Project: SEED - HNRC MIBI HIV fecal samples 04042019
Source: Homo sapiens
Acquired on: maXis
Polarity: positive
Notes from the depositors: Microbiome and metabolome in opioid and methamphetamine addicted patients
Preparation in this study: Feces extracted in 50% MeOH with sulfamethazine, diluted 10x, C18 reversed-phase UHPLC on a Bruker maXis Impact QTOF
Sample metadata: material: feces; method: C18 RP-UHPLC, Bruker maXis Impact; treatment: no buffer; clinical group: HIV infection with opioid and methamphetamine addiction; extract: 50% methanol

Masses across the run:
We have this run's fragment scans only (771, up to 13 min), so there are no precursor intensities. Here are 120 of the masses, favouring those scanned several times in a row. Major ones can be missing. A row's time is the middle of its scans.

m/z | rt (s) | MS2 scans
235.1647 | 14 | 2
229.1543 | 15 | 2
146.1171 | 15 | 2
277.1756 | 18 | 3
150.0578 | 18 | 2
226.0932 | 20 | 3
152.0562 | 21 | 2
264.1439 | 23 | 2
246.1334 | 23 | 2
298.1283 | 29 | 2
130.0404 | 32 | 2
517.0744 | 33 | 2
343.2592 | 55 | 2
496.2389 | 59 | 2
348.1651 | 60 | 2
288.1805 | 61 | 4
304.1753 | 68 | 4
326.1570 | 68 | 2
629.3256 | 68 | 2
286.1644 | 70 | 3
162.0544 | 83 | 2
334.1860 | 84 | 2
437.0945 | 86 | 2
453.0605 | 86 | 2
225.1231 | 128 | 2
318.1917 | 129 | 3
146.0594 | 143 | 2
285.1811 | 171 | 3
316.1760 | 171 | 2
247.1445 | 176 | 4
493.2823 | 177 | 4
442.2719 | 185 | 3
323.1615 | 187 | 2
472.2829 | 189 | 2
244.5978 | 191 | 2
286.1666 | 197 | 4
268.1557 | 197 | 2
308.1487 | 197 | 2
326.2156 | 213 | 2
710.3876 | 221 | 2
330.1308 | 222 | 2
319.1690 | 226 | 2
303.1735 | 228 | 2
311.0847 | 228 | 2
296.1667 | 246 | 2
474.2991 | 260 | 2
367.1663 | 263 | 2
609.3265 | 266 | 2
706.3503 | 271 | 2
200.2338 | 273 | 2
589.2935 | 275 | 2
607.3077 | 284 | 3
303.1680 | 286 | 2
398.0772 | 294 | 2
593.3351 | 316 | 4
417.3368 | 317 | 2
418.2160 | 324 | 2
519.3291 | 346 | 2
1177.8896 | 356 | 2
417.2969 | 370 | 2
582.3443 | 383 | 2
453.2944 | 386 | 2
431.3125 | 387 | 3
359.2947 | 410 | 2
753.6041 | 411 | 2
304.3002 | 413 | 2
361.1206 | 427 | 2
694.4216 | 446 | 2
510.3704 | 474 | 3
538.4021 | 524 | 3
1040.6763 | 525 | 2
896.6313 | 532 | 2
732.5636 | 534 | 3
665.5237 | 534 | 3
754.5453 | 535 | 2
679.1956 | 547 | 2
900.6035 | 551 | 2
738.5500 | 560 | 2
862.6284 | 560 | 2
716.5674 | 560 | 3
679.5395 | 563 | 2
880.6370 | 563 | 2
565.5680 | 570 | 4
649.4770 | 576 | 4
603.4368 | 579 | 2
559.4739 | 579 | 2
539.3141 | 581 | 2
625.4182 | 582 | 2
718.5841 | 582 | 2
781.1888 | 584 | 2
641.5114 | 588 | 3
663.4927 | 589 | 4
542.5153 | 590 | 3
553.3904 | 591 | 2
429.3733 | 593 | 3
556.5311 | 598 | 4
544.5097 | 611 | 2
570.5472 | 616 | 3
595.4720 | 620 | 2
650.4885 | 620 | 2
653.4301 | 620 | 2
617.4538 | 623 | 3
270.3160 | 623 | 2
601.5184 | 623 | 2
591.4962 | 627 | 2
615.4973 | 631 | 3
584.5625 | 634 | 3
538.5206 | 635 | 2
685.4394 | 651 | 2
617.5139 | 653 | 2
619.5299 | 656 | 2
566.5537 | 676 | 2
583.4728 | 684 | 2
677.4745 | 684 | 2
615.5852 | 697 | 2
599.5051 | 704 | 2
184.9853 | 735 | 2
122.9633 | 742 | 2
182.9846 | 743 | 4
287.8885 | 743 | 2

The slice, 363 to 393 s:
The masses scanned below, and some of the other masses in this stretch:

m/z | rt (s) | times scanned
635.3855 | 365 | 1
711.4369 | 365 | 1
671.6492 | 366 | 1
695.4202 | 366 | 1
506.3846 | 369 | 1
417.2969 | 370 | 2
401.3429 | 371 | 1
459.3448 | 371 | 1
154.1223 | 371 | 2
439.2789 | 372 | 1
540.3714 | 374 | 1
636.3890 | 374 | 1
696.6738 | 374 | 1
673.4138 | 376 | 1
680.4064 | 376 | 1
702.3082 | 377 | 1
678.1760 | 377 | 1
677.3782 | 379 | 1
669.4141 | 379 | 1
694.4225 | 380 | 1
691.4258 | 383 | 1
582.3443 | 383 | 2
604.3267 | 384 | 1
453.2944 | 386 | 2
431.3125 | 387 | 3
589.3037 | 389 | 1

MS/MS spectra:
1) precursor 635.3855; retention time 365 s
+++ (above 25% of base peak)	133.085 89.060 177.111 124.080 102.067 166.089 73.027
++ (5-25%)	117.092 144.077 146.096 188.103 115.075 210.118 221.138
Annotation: Fragments with one fitting formula: 117.092 C6H13O2+, 89.060 C4H9O2+, 73.027 C3H5O2+. Often a marker: 89.060 (polyethylene glycol unit); isomers are possible.

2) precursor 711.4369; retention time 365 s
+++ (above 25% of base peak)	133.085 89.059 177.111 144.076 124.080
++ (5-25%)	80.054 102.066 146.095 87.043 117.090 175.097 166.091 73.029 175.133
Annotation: Fragments with one fitting formula: 89.059 C4H9O2+, 87.043 C4H7O2+, 73.029 C3H5O2+. Often a marker: 89.059 (polyethylene glycol unit); isomers are possible.

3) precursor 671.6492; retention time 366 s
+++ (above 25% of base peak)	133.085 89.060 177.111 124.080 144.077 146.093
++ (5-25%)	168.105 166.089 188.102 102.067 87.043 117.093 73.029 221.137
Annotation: Fragments with one fitting formula: 89.060 C4H9O2+, 87.043 C4H7O2+, 73.029 C3H5O2+. Often a marker: 89.060 (polyethylene glycol unit); isomers are possible.

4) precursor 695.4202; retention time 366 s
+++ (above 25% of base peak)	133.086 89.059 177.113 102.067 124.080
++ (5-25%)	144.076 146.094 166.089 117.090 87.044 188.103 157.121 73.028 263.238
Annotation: Fragments with one fitting formula: 89.059 C4H9O2+, 87.044 C4H7O2+, 73.028 C3H5O2+. Often a marker: 89.059 (polyethylene glycol unit); isomers are possible.

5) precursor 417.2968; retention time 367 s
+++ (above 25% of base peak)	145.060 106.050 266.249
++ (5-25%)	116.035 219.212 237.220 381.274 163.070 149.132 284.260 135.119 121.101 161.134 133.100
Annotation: Ion C21H41N2O6+, likely [M+H]+ of C21H40N2O6; structure open. Estimated probability 0.93. Likely class: Carboxylic acids and derivatives.
Chance of each structure for C21H40N2O6 [M+H]+:
- 0.13 CCCCCCCCCCCCCC(O)CC(=O)NCC(=O)NC(CO)C(=O)O (in silico)
- 0.07 CC(C)CCCCCCCCCCC(O)CC(=O)NCC(=O)NC(CO)C(=O)O (in silico)
- 0.80 none of these
Peak formulas, by exact mass:
- 106.050 C3H8NO3+
- 116.035 C4H6NO3+
- 121.101 C9H13+
- 133.100 C10H13+
- 145.060 C5H9N2O3+
- 149.132 C11H17+
- 163.070 C5H11N2O4+
- 237.220 C16H29O+
- 266.249 C17H32NO+
- 284.260 C17H34NO2+
- 381.274 C21H37N2O4+ (2 H2O lost)

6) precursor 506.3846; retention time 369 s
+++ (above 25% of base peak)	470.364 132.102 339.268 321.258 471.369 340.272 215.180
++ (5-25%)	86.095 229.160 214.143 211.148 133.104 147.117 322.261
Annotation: Likely leucinodeoxycholic acid, CC(C)CC(NC(=O)CCC(C)C1CCC2C3CCC4CC(O)CCC4(C)C3CC(O)C12C)C(=O)O or a close isomer (C30H51NO5, [M+H]+). Estimated probability 0.75. Likely class: Steroids and steroid derivatives.
Peak formulas, by exact mass:
- 86.095 C5H12N+
- 132.102 C6H14NO2+
- 147.117 C11H15+
- 211.148 C16H19+
- 214.143 C11H20NO3+
- 215.180 C16H23+
- 229.160 C16H21O+
- 470.364 C30H48NO3+ (2 H2O lost)

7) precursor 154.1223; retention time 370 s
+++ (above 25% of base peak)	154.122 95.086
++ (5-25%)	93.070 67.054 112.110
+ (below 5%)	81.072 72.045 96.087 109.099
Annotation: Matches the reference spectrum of Gabapentin-lactam. Formula C9H15NO, ion [M+H]+, structure C1C(=O)NCC12CCCCC2.
Peak formulas, by exact mass:
- 67.054 C5H7+ (C4H9NO lost)
- 72.045 C3H6NO+ (C6H10 lost)
- 93.070 C7H9+ (C2H7NO lost)
- 95.086 C7H11+ (C2H5NO lost)
- 154.122 precursor

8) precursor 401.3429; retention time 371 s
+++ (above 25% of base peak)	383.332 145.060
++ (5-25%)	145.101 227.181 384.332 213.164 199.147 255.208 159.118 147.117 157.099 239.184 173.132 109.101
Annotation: Tentatively 5beta-cholestane-3alpha,7alpha,12alpha,26-tetrol, CC(CO)CCCC(C)C1CCC2C3C(O)CC4CC(O)CCC4(C)C3CC(O)C12C (C27H48O4, [M+H-2H2O]+). Estimated probability 0.55.
Chance of each structure for C27H48O4 [M+H-2H2O]+:
- 0.55 5beta-cholestane-3alpha,7alpha,12alpha,26-tetrol, CC(CO)CCCC(C)C1CCC2C3C(O)CC4CC(O)CCC4(C)C3CC(O)C12C
- 0.45 none of these
Peak formulas, by exact mass:
- 109.101 C8H13+
- 145.101 C11H13+
- 147.117 C11H15+
- 173.132 C13H17+
- 199.147 C15H19+
- 213.164 C16H21+
- 255.208 C19H27+
- 383.332 C27H43O+ (H2O lost)

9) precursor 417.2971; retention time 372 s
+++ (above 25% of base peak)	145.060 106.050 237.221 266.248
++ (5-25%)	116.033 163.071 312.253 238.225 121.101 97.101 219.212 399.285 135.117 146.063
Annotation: Ion C21H41N2O6+, likely [M+H]+ of C21H40N2O6; structure open. A better scan would help confirm this. Estimated probability 0.90.
Chance of each structure for C21H40N2O6 [M+H]+:
- 0.13 CCCCCCCCCCCCCC(O)CC(=O)NCC(=O)NC(CO)C(=O)O (in silico)
- 0.05 CC(C)CCCCCCCCCCC(O)CC(=O)NCC(=O)NC(CO)C(=O)O (in silico)
- 0.82 none of these
Peak formulas, by exact mass:
- 97.101 C7H13+
- 106.050 C3H8NO3+
- 116.033 C4H6NO3+
- 121.101 C9H13+
- 135.117 C10H15+
- 145.060 C5H9N2O3+
- 163.071 C5H11N2O4+
- 219.212 C16H27+
- 237.221 C16H29O+
- 266.248 C17H32NO+
- 312.253 C18H34NO3+
- 399.285 C21H39N2O5+ (H2O lost)

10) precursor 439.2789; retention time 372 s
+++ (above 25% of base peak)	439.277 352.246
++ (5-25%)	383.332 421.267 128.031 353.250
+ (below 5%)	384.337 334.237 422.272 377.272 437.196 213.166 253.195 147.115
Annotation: Appears at about the same time as scan 5, and the two masses fit one molecule, C21H40N2O6, as [M+H]+ there and [M+Na]+ here. So this ion is probably C21H40N2NaO6+.
Chance of each structure for C21H40N2O6 [M+Na]+:
- 0.11 CCCCCCCCCCCCCC(O)CC(=O)NCC(=O)NC(CO)C(=O)O (in silico)
- 0.09 CC(C)CCCCCCCCCCC(O)CC(=O)NCC(=O)NC(CO)C(=O)O (in silico)
- 0.80 none of these
Peak formulas, by exact mass:
- 128.031 C3H7NNaO3+
- 253.195 C19H25+
- 421.267 C21H38N2NaO5+ (H2O lost)
- 439.277 precursor

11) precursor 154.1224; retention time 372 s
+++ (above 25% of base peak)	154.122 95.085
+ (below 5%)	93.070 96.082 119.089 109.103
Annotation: The ion is C9H16NO+. Estimated probability 1.00.
Peak formulas, by exact mass:
- 93.070 C7H9+ (C2H7NO lost)
- 95.085 C7H11+ (C2H5NO lost)
- 96.082 C6H10N+ (C3H6O lost)
- 154.122 precursor

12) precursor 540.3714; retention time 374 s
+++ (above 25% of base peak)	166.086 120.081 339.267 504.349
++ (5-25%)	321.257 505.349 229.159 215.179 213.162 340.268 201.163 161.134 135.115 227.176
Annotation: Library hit: Phe-DCA; C33H49NO5; [M+H]+; CC(CCC(=O)NC(Cc1ccccc1)C(=O)O)C1CCC2C3CCC4CC(O)CCC4(C)C3CC(O)C12C. The spectrum does not separate it from Phenylalanine conjugated chenodeoxycholic acid (CC(CCC(=O)NC(Cc1ccccc1)C(=O)O)C1CCC2C3C(O)CC4CC(O)CCC4(C)C3CCC12C).
Peak formulas, by exact mass:
- 120.081 C8H10N+
- 135.115 C10H15+
- 166.086 C9H12NO2+
- 201.163 C15H21+
- 213.162 C16H21+
- 215.179 C16H23+
- 229.159 C16H21O+
- 321.257 C24H33+
- 339.267 C24H35O+
- 504.349 C33H46NO3+ (2 H2O lost)

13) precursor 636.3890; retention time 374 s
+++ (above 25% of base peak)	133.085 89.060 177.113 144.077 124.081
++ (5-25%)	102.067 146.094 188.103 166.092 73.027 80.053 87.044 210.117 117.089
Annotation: Fragments with one fitting formula: 89.060 C4H9O2+, 87.044 C4H7O2+, 73.027 C3H5O2+. Often a marker: 89.060 (polyethylene glycol unit); isomers are possible.

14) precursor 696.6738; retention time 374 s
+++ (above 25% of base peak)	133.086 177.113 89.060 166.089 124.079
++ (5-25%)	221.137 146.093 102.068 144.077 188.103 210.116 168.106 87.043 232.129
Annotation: Fragments with one fitting formula: 89.060 C4H9O2+, 87.043 C4H7O2+. Often a marker: 89.060 (polyethylene glycol unit); isomers are possible.

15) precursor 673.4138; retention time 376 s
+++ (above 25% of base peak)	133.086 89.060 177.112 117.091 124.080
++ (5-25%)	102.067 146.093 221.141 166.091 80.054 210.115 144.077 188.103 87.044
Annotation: Fragments with one fitting formula: 89.060 C4H9O2+, 87.044 C4H7O2+. Often a marker: 89.060 (polyethylene glycol unit); isomers are possible.

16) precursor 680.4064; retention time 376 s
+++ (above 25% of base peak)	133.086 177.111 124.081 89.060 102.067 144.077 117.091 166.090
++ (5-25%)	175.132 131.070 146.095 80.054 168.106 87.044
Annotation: Fragments with one fitting formula: 89.060 C4H9O2+, 87.044 C4H7O2+. Often a marker: 89.060 (polyethylene glycol unit); isomers are possible.

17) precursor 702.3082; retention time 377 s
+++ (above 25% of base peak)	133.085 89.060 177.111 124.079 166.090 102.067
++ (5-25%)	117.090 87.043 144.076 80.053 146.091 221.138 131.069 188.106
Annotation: Fragments with one fitting formula: 146.091 C5H12N3O2+, 89.060 C4H9O2+, 87.043 C4H7O2+. Often a marker: 89.060 (polyethylene glycol unit); isomers are possible.

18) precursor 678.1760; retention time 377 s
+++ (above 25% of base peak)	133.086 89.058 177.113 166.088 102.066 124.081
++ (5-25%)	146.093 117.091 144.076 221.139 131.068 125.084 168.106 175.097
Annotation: Fragments with one fitting formula: 89.058 C4H9O2+. Often a marker: 89.058 (polyethylene glycol unit); isomers are possible.

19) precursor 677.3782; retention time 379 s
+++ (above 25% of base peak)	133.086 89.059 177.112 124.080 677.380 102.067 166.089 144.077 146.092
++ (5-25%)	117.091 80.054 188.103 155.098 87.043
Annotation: Fragments with one fitting formula: 89.059 C4H9O2+, 87.043 C4H7O2+. Often a marker: 89.059 (polyethylene glycol unit); isomers are possible.

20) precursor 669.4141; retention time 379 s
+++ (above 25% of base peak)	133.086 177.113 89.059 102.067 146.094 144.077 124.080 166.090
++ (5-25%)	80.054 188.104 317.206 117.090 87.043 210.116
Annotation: Fragments with one fitting formula: 89.059 C4H9O2+, 87.043 C4H7O2+. Often a marker: 89.059 (polyethylene glycol unit); isomers are possible.

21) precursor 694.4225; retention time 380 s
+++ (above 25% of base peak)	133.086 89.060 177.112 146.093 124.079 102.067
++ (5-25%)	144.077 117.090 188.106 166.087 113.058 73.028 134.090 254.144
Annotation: Fragments with one fitting formula: 89.060 C4H9O2+, 73.028 C3H5O2+. Often a marker: 89.060 (polyethylene glycol unit); isomers are possible.

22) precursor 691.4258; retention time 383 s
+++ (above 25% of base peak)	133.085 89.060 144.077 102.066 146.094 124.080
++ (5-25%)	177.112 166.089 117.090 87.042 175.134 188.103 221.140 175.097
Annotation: Fragments with one fitting formula: 89.060 C4H9O2+, 87.042 C4H7O2+. Often a marker: 89.060 (polyethylene glycol unit); isomers are possible.

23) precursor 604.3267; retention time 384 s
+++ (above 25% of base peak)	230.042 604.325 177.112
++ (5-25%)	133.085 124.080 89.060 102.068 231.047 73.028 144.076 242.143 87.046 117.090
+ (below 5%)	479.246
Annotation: Fragments with one fitting formula: 89.060 C4H9O2+, 73.028 C3H5O2+. Often a marker: 89.060 (polyethylene glycol unit); isomers are possible.

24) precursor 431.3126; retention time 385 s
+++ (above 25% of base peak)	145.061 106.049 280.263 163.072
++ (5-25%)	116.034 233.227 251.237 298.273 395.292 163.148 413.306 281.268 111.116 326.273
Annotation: [M+H]+ of C22H42N2O6; a weak lead is N-3-hydroxy-13-methyl-hexadecanoyl glycyl-serine, CC(C)CCCCCCCCCCCC(O)CC(=O)NCC(=O)NC(CO)C(=O)O or something close to it. Estimated probability 0.64. Likely class: Carboxylic acids and derivatives.
Peak formulas, by exact mass:
- 106.049 C3H8NO3+
- 111.116 C8H15+
- 116.034 C4H6NO3+
- 145.061 C5H9N2O3+
- 163.148 C12H19+
- 233.227 C17H29+
- 251.237 C17H31O+
- 280.263 C18H34NO+
- 298.273 C18H36NO2+
- 395.292 C22H39N2O4+ (2 H2O lost)

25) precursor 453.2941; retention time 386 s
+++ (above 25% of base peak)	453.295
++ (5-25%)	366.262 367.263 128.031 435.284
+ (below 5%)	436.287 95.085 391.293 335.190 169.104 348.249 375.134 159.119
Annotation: Comes out with scan 24, and the two masses fit one molecule, C22H42N2O6, as [M+H]+ there and [M+Na]+ here. So this ion is probably C22H42N2NaO6+.
Chance of each structure for C22H42N2O6 [M+Na]+:
- 0.25 N-3-hydroxy-13-methyl-hexadecanoyl glycyl-serine, CC(C)CCCCCCCCCCCC(O)CC(=O)NCC(=O)NC(CO)C(=O)O
- 0.06 CCCCCCCCCCCCCCC(O)CC(=O)NCC(=O)NC(CO)C(=O)O (in silico)
- 0.04 CCCC(C)CCCCCCCCCC(O)CC(=O)NCC(=O)NC(CO)C(=O)O
- 0.65 none of these
Peak formulas, by exact mass:
- 95.085 C7H11+
- 128.031 C3H7NNaO3+
- 348.249 C19H35NNaO3+
- 391.293 C21H40N2NaO3+ (CH2O3 lost)
- 435.284 C22H40N2NaO5+ (H2O lost)
- 453.295 precursor

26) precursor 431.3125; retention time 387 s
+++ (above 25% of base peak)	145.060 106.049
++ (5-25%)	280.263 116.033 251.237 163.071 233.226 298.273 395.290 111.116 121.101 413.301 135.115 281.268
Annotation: [M+H]+ of C22H42N2O6; a weak lead is N-3-hydroxy-13-methyl-hexadecanoyl glycyl-serine, CC(C)CCCCCCCCCCCC(O)CC(=O)NCC(=O)NC(CO)C(=O)O or something close to it. Estimated probability 0.65.
Peak formulas, by exact mass:
- 106.049 C3H8NO3+
- 111.116 C8H15+
- 116.033 C4H6NO3+
- 121.101 C9H13+
- 135.115 C10H15+
- 145.060 C5H9N2O3+
- 163.071 C5H11N2O4+
- 233.226 C17H29+
- 251.237 C17H31O+
- 280.263 C18H34NO+
- 298.273 C18H36NO2+
- 395.290 C22H39N2O4+ (2 H2O lost)
- 413.301 C22H41N2O5+ (H2O lost)

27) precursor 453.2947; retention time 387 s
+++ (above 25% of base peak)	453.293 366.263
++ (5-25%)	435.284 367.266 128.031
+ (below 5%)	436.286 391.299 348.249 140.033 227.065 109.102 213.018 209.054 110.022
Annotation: Comes out with scan 24, and together they fit one molecule, C22H42N2O6, as [M+H]+ there and [M+Na]+ here. So this ion is probably C22H42N2NaO6+.
Chance of each structure for C22H42N2O6 [M+Na]+:
- 0.25 N-3-hydroxy-13-methyl-hexadecanoyl glycyl-serine, CC(C)CCCCCCCCCCCC(O)CC(=O)NCC(=O)NC(CO)C(=O)O
- 0.06 CCCCCCCCCCCCCCC(O)CC(=O)NCC(=O)NC(CO)C(=O)O (in silico)
- 0.04 CCCC(C)CCCCCCCCCC(O)CC(=O)NCC(=O)NC(CO)C(=O)O
- 0.65 none of these
Peak formulas, by exact mass:
- 128.031 C3H7NNaO3+
- 435.284 C22H40N2NaO5+ (H2O lost)
- 453.293 precursor

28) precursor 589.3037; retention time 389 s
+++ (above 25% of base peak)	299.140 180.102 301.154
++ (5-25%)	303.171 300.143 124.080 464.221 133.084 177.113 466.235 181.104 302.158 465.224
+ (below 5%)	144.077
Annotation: [M+H]+ of C33H40N4O6; a weak lead is C=CC1=C(C)C(Cc2[nH]c(Cc3[nH]c(C=C4NC(=O)C(C)=C4CC)c(C)c3CCC(=O)O)c(CCC(=O)O)c2C)NC1=O or something close to it. Estimated probability 0.51. Likely class: Tetrapyrroles and derivatives.
Peak formulas, by exact mass:
- 144.077 C5H10N3O2+
- 180.102 C10H14NO2+
- 301.154 C17H21N2O3+

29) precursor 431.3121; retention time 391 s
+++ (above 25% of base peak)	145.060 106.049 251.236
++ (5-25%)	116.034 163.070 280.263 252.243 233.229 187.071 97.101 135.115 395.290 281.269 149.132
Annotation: [M+H]+ of C22H42N2O6; a weak lead is N-3-hydroxy-13-methyl-hexadecanoyl glycyl-serine, CC(C)CCCCCCCCCCCC(O)CC(=O)NCC(=O)NC(CO)C(=O)O or something close to it. Estimated probability 0.63.
Peak formulas, by exact mass:
- 97.101 C7H13+
- 106.049 C3H8NO3+
- 116.034 C4H6NO3+
- 135.115 C10H15+
- 145.060 C5H9N2O3+
- 149.132 C11H17+
- 163.070 C5H11N2O4+
- 187.071 C7H11N2O4+
- 251.236 C17H31O+
- 280.263 C18H34NO+
- 395.290 C22H39N2O4+ (2 H2O lost)

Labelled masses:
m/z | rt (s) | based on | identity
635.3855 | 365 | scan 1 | unlabelled
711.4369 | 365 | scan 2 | unlabelled
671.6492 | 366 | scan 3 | unlabelled
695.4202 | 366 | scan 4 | unlabelled
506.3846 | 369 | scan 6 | likely leucinodeoxycholic acid or an isomer, C30H51NO5 [M+H]+
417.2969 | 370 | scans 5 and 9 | probably C21H40N2O6 [M+H]+
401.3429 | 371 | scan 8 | tentatively 5beta-cholestane-3alpha,7alpha,12alpha,26-tetrol, C27H48O4 [M+H-2H2O]+
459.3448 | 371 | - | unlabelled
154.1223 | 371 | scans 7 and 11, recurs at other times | putatively Gabapentin-lactam, C9H15NO [M+H]+ (perhaps background, or a peak's tail)
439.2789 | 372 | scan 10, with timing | probably [M+Na]+ of the molecule that gives 417.2969 (C21H40N2O6)
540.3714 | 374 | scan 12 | putatively Phe-DCA or an isomer, C33H49NO5 [M+H]+
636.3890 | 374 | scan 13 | unlabelled
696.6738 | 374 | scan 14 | unlabelled
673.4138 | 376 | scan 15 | unlabelled
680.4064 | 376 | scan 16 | unlabelled
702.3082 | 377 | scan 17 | unlabelled
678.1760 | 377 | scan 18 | unlabelled
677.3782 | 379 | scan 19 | unlabelled
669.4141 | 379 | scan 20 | unlabelled
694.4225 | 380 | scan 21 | unlabelled
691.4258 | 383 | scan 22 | unlabelled
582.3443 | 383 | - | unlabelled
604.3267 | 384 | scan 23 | unlabelled
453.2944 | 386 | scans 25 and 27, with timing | probably [M+Na]+ of the molecule that gives 431.3125 (C22H42N2O6)
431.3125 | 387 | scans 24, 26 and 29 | tentatively N-3-hydroxy-13-methyl-hexadecanoyl glycyl-serine or an isomer, C22H42N2O6 [M+H]+
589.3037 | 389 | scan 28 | tentatively C=CC1=C(C)C(Cc2[nH]c(Cc3[nH]c(C=C4NC(=O)C(C)=C4CC)c(C)c3CCC(=O)O)c(CCC(=O)O)c2C)NC1=O or an isomer, C33H40N4O6 [M+H]+

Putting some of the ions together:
- At 370 s, 2 masses probably come from one molecule, C21H40N2O6: 417.2969 [M+H]+ and 439.2789 [M+Na]+.
- At 387 s, 2 masses probably come from one molecule, tentatively N-3-hydroxy-13-methyl-hexadecanoyl glycyl-serine or an isomer (C22H42N2O6): 431.3125 [M+H]+ and 453.2944 [M+Na]+.